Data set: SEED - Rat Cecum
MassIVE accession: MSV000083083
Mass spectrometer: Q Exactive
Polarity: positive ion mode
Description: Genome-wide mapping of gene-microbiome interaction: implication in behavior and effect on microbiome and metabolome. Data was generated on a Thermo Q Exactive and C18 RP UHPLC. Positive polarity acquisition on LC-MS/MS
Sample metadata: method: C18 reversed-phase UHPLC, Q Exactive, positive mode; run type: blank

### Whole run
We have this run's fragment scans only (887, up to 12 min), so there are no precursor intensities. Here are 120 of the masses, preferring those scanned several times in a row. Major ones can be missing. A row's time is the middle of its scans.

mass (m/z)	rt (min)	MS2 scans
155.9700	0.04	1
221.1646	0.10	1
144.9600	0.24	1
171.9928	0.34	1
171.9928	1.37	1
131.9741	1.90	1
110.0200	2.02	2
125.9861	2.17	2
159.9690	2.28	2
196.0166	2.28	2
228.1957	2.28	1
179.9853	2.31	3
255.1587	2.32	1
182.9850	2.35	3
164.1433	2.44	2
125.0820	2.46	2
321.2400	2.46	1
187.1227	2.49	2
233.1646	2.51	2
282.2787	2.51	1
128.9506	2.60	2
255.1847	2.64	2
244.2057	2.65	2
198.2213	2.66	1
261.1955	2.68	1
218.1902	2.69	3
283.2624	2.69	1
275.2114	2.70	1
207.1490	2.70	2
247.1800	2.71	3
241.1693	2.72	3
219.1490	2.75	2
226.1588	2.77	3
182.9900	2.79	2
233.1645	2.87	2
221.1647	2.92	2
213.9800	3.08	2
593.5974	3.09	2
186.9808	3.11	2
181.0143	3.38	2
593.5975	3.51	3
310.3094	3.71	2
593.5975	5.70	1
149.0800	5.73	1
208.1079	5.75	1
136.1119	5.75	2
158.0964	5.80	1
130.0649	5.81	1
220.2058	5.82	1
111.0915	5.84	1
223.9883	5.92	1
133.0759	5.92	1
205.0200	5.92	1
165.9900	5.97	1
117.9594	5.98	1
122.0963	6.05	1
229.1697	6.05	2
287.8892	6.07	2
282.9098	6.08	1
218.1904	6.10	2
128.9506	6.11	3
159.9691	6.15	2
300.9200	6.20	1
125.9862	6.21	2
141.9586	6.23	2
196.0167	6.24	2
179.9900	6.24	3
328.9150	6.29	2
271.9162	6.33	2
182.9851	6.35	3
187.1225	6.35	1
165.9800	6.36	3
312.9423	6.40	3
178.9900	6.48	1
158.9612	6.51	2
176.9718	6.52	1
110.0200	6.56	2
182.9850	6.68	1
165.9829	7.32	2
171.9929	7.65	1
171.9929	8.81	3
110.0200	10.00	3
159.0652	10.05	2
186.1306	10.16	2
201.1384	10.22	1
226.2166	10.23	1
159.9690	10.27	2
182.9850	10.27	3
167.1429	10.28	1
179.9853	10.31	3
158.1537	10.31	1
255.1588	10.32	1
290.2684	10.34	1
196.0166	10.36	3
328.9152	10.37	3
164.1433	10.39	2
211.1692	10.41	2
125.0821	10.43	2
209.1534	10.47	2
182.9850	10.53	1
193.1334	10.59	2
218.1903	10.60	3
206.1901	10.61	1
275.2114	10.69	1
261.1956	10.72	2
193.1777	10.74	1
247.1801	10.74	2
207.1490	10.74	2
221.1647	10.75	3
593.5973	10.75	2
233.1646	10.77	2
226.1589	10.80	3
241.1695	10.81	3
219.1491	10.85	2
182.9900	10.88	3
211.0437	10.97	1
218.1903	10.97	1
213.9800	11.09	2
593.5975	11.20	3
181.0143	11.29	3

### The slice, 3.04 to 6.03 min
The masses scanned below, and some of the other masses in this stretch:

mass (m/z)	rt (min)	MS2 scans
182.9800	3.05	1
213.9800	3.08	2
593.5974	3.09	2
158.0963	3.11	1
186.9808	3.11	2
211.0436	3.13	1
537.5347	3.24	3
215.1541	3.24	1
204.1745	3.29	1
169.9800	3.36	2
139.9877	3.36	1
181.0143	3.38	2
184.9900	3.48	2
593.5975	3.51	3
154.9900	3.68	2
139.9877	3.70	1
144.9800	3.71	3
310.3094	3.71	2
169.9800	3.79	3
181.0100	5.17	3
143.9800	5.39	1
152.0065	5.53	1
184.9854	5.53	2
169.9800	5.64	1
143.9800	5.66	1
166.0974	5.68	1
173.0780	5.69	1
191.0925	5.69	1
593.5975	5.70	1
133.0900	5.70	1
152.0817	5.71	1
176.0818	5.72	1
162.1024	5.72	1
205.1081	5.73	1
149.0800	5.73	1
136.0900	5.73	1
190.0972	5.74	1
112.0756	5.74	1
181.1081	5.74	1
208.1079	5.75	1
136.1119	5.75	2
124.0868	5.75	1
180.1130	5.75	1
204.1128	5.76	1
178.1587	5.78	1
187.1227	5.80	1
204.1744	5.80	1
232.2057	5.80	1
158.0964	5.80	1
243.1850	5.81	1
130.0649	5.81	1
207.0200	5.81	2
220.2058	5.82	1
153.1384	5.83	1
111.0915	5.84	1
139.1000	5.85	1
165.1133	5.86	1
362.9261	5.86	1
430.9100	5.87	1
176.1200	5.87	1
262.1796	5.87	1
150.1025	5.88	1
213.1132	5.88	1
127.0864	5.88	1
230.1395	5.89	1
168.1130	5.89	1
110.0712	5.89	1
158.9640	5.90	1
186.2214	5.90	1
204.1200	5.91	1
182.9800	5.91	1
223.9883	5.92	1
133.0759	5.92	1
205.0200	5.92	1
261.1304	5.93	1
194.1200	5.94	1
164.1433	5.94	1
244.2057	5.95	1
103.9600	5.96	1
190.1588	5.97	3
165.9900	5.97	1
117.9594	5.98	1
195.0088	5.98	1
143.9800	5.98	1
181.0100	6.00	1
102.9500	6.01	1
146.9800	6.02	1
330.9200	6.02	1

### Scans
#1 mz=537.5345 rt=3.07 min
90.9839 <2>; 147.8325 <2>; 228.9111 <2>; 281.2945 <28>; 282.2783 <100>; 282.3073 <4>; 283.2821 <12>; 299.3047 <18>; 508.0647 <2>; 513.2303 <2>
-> Ion C34H69N2O2+, likely [M+H]+ of C34H68N2O2; structure open. Confidence 0.99. Likely class: Fatty Acyls.
Peak assignments: 299.3047 = C18H39N2O+; 282.2783 = C18H36NO+; 281.2945 = C18H37N2+
Structure candidates for C34H68N2O2 [M+H]+, most likely first: N-[2-(hexadecanoylamino)ethyl]hexadecanamide, CCCCCCCCCCCCCCCC(=O)NCCNC(=O)CCCCCCCCCCCCCCC (57%); not listed (43%)

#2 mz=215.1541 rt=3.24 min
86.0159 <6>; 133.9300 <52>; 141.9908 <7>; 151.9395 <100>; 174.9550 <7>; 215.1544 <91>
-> Likely inorganic or metal-containing ion. Confidence 0.80.

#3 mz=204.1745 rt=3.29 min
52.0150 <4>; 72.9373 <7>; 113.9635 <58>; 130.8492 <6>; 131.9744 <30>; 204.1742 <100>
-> Best ion formula, uncertain: C14H22N+.

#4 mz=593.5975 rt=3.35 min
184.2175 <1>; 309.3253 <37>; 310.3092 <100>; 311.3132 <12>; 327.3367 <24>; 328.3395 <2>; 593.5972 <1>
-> [M+H]+ of C38H76N2O2; a weak lead is CCCCCCCCCCCCCCCCCC(=O)NCCNC(=O)CCCCCCCCCCCCCCCCC or something close to it. Confidence 0.52. Likely class: Fatty Acyls.
Peak assignments: 593.5972 = precursor; 327.3367 = C20H43N2O+; 310.3092 = C20H40NO+; 309.3253 = C20H41N2+
Structure candidates for C38H76N2O2 [M+H]+, most likely first: CCCCCCCCCCCCCCCCCC(=O)NCCNC(=O)CCCCCCCCCCCCCCCCC (49%); not listed (51%)

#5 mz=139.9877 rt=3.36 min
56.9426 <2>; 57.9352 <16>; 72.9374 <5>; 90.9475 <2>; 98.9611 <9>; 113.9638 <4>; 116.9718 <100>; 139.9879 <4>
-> Likely inorganic or metal-containing ion. Confidence 0.80.

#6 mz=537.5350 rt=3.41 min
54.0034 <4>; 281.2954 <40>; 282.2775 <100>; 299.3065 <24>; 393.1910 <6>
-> The ion is C34H69N2O2+. A better scan would help confirm this.

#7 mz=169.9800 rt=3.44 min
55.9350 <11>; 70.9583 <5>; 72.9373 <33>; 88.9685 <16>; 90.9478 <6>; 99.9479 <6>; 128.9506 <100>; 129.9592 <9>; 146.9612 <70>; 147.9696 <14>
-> Likely inorganic or metal-containing ion. Confidence 0.80.

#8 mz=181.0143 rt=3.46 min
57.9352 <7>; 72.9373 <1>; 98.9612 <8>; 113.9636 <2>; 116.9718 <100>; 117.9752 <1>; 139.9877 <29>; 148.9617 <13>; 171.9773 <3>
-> Likely inorganic or metal-containing ion. Confidence 0.80.

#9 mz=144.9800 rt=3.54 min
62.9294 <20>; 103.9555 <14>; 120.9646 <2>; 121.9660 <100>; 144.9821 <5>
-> Likely inorganic or metal-containing ion. A better scan would help confirm this. Confidence 0.78.

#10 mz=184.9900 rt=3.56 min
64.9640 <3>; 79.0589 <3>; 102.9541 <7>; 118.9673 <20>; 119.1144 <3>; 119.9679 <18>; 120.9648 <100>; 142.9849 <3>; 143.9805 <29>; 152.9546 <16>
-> Likely inorganic or metal-containing ion. Confidence 0.80.

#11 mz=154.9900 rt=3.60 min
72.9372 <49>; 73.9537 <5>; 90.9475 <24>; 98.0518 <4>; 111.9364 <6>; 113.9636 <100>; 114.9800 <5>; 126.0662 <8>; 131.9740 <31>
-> Likely inorganic or metal-containing ion. Confidence 0.80.

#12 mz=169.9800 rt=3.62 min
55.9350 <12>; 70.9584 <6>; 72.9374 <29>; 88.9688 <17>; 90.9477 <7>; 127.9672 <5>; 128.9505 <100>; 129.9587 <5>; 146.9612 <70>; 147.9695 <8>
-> Likely inorganic or metal-containing ion. Confidence 0.80.

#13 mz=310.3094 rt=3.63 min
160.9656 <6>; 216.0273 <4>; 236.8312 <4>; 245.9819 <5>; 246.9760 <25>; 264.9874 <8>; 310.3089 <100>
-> Best ion formula, uncertain: C20H40NO+. May be an in-source fragment.

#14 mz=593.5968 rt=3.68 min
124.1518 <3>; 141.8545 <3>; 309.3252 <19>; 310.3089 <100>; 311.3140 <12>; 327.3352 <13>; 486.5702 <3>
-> [M+H]+ of C38H76N2O2; a weak lead is CCCCCCCCCCCCCCCCCC(=O)NCCNC(=O)CCCCCCCCCCCCCCCCC or something close to it. Confidence 0.52. Likely class: Fatty Acyls.
Peak assignments: 310.3089 = C20H40NO+; 309.3252 = C20H41N2+
Structure candidates for C38H76N2O2 [M+H]+, most likely first: CCCCCCCCCCCCCCCCCC(=O)NCCNC(=O)CCCCCCCCCCCCCCCCC (49%); not listed (51%)

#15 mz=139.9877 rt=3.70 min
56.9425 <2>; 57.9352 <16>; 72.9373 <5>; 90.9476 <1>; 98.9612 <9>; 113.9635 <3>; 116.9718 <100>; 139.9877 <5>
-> Likely inorganic or metal-containing ion. Confidence 0.80.

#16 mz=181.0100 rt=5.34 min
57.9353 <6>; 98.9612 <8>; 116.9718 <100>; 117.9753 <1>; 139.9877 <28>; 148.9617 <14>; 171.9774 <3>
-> Likely inorganic or metal-containing ion. Confidence 0.80.

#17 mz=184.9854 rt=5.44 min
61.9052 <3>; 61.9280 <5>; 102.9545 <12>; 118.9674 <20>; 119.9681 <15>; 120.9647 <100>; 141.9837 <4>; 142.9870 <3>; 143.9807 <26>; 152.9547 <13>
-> Likely inorganic or metal-containing ion. Confidence 0.80.

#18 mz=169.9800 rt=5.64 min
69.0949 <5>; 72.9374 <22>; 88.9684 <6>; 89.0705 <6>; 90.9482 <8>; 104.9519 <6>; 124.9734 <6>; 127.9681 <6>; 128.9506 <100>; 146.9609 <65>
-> Likely inorganic or metal-containing ion. Confidence 0.80.

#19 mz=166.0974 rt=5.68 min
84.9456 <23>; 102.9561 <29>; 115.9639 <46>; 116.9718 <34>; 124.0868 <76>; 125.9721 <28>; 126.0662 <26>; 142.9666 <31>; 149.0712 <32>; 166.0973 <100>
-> The ion is C8H12N3O+.

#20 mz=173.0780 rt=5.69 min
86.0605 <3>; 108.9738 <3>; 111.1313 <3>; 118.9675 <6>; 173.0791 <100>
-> Likely inorganic or metal-containing ion. A better scan would help confirm this. Confidence 0.77.

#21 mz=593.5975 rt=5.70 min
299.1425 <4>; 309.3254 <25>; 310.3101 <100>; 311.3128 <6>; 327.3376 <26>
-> [M+H]+ of C38H76N2O2; a weak lead is CCCCCCCCCCCCCCCCCC(=O)NCCNC(=O)CCCCCCCCCCCCCCCCC or something close to it. Confidence 0.52. Likely class: Fatty Acyls.
Peak assignments: 327.3376 = C20H43N2O+; 310.3101 = C20H40NO+; 309.3254 = C20H41N2+
Structure candidates for C38H76N2O2 [M+H]+, most likely first: CCCCCCCCCCCCCCCCCC(=O)NCCNC(=O)CCCCCCCCCCCCCCCCC (49%); not listed (51%)

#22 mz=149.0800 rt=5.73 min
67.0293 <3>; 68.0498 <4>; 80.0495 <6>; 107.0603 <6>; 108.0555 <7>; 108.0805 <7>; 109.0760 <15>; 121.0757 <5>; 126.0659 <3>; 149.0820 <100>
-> Unknown.

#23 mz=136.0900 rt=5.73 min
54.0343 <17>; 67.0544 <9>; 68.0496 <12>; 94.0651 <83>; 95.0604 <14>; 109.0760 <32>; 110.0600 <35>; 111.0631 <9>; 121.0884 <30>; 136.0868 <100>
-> Not annotated.

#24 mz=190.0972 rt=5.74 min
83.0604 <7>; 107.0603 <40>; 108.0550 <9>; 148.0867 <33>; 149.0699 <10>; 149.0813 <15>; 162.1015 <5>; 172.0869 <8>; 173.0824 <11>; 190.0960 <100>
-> Ion C10H12N3O+, likely [M+H]+ of C10H11N3O; structure open. Confidence 0.78.
Peak assignments: 190.0960 = precursor; 172.0869 = C10H10N3+ (H2O lost); 149.0699 = C8H9N2O+ (C2H3N lost); 148.0867 = C8H10N3+ (C2H2O lost); 108.0550 = C5H6N3+ (C5H6O lost); 107.0603 = C6H7N2+ (C4H5NO lost); 83.0604 = C4H7N2+
Structure candidates for C10H11N3O [M+H]+, most likely first: Cc1cc(C)n2c(=O)cc(C)nc2n1 (in silico) (10%); not listed (90%)

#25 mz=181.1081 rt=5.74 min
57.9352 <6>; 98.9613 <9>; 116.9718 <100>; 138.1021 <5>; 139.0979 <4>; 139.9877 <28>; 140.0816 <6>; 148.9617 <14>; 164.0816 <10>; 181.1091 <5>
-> Best ion formula, uncertain: C8H13N4O+. This ion alone may not settle the call. Much of the strong signal is not assigned to this ion.

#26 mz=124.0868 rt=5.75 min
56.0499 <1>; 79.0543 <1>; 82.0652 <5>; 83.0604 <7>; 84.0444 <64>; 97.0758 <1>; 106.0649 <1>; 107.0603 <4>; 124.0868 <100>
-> Ion C6H10N3+, likely [M+H]+ of C6H9N3; structure open.

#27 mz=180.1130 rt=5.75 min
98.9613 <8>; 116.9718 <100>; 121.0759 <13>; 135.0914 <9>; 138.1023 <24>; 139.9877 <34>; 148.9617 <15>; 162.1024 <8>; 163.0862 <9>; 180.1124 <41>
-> Best ion formula, uncertain: C9H14N3O+. A better scan would help confirm this. Much of the strong signal is not assigned to this ion.

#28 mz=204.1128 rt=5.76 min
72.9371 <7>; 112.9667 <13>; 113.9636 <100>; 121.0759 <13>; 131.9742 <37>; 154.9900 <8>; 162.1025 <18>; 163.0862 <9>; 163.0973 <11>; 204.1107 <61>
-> Precursor loses C2H2O to 162.1025.

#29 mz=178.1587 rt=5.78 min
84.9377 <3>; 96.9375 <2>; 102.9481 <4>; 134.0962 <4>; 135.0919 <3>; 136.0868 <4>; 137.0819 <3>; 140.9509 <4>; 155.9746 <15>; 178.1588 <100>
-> The ion is C12H20N+. A better scan would help confirm this.

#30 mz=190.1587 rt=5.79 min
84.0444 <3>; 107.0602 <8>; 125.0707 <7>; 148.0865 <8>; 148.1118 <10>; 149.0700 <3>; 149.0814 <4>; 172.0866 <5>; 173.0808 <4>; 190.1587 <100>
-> The ion is C13H20N+. May be an in-source fragment.

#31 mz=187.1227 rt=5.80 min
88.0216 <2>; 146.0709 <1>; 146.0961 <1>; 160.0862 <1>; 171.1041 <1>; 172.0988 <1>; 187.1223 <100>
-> Best ion formula, uncertain: C12H15N2+. This ion alone may not settle the call.

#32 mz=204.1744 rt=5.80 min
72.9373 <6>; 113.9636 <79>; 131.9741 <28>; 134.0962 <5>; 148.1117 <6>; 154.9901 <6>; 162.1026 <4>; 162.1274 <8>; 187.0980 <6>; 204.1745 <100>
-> Best ion formula, uncertain: C14H22N+. A better scan would help confirm this.

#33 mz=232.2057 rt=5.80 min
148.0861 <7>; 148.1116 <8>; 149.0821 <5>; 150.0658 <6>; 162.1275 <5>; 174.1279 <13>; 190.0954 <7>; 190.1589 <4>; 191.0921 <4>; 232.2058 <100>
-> Ion C16H26N+, likely [M+H]+ of C16H25N; structure open.

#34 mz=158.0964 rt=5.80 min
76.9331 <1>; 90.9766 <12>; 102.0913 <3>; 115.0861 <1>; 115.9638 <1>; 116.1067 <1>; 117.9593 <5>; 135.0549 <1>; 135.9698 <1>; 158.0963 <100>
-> Unknown.

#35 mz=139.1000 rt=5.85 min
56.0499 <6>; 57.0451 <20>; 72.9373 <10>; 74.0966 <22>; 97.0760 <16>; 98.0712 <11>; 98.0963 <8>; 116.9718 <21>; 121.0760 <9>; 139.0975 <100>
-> Best ion formula, uncertain: C6H11N4+.

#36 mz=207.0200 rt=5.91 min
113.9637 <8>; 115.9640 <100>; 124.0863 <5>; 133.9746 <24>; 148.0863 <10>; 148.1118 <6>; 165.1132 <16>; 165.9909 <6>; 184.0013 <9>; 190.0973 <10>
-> No annotation.

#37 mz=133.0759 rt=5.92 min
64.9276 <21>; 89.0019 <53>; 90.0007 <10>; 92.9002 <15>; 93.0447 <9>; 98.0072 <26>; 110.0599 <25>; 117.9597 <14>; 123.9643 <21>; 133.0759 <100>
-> Best ion formula, uncertain: C8H9N2+. This spectrum alone may not be enough to confirm it. Much of the strong signal is not assigned to this ion.

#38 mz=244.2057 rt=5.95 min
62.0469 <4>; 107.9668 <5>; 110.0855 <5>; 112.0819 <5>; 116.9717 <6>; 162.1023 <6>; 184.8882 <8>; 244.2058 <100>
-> Best ion formula, uncertain: C17H26N+.

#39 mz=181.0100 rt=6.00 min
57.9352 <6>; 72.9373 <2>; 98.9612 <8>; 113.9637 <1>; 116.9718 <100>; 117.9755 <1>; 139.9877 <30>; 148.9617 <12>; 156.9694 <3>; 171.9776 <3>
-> Likely inorganic or metal-containing ion. Confidence 0.80.

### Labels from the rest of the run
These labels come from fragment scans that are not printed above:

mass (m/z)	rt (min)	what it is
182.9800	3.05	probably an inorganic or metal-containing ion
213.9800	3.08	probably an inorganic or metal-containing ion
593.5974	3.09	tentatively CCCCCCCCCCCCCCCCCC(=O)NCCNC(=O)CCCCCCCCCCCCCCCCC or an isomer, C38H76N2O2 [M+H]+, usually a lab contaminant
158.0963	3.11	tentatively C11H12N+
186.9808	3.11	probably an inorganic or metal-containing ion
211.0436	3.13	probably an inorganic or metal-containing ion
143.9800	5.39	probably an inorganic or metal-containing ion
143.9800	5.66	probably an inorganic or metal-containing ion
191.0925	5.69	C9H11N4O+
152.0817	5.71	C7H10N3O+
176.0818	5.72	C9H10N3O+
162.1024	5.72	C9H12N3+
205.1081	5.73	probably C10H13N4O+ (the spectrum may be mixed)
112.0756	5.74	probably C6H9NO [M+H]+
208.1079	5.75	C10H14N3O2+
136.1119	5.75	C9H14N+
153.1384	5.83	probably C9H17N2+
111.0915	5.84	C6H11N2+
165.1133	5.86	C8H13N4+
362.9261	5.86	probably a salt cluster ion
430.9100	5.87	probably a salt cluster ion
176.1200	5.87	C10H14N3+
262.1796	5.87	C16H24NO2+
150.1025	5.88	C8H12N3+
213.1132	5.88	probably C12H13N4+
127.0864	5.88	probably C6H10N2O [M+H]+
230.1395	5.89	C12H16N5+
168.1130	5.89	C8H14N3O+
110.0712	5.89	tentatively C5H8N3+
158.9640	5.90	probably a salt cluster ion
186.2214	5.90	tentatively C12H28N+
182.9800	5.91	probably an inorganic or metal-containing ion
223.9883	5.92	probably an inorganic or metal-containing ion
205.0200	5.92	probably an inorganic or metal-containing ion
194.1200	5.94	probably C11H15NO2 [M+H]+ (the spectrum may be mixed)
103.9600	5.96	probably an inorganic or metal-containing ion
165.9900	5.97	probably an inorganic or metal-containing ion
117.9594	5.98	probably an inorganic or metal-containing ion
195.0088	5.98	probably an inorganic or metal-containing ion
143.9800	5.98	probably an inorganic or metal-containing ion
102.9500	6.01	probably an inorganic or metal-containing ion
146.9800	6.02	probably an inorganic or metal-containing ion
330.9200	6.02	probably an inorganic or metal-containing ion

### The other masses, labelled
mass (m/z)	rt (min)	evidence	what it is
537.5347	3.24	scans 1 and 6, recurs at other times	probably C34H68N2O2 [M+H]+ (perhaps background, or a peak's tail)
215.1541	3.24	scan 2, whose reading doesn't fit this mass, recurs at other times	not assigned (perhaps background, or a peak's tail)
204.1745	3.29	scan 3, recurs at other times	tentatively C14H22N+ (perhaps background, or a peak's tail)
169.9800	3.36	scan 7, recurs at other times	probably an inorganic or metal-containing ion (perhaps background, or a peak's tail)
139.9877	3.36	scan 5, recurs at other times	probably an inorganic or metal-containing ion (perhaps background, or a peak's tail)
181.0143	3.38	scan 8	probably an inorganic or metal-containing ion
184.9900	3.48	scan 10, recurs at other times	probably an inorganic or metal-containing ion (perhaps background, or a peak's tail)
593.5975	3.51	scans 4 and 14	tentatively CCCCCCCCCCCCCCCCCC(=O)NCCNC(=O)CCCCCCCCCCCCCCCCC or an isomer, C38H76N2O2 [M+H]+, usually a lab contaminant
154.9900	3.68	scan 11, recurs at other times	probably an inorganic or metal-containing ion (perhaps background, or a peak's tail)
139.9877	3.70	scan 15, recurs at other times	probably an inorganic or metal-containing ion (perhaps background, or a peak's tail)
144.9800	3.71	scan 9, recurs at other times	probably an inorganic or metal-containing ion (perhaps background, or a peak's tail)
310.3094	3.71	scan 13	tentatively C20H40NO+
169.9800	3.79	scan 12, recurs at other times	probably an inorganic or metal-containing ion (perhaps background, or a peak's tail)
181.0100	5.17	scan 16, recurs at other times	probably an inorganic or metal-containing ion (perhaps background, or a peak's tail)
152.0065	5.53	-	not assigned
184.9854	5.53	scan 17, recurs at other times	probably an inorganic or metal-containing ion (perhaps background, or a peak's tail)
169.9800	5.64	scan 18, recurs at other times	probably an inorganic or metal-containing ion (perhaps background, or a peak's tail)
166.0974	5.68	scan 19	probably C8H12N3O+
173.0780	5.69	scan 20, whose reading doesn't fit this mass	not assigned
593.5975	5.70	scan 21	tentatively CCCCCCCCCCCCCCCCCC(=O)NCCNC(=O)CCCCCCCCCCCCCCCCC or an isomer, C38H76N2O2 [M+H]+, usually a lab contaminant
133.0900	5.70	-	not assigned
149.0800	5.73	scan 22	not assigned
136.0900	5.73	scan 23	not assigned
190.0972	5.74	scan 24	probably C10H11N3O [M+H]+
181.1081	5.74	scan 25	tentatively C8H13N4O+ (the spectrum may be mixed)
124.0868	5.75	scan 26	probably C6H9N3 [M+H]+
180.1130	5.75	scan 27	tentatively C9H14N3O+ (the spectrum may be mixed)
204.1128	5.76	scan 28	not assigned
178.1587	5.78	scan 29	probably C12H20N+
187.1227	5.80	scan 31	tentatively C12H15N2+
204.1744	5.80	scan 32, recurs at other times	tentatively C14H22N+ (perhaps background, or a peak's tail)
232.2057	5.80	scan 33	probably C16H25N [M+H]+
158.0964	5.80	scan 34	not assigned
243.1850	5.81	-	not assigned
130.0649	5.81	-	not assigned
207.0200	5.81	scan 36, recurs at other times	not assigned (perhaps background, or a peak's tail)
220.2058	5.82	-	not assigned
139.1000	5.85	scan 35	tentatively C6H11N4+
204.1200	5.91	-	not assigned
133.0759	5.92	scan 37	tentatively C8H9N2+ (the spectrum may be mixed)
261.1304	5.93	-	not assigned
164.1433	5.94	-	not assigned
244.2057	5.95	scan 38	tentatively C17H26N+
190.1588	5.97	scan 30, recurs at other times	probably C13H20N+ (perhaps background, or a peak's tail)
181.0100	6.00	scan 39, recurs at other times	probably an inorganic or metal-containing ion (perhaps background, or a peak's tail)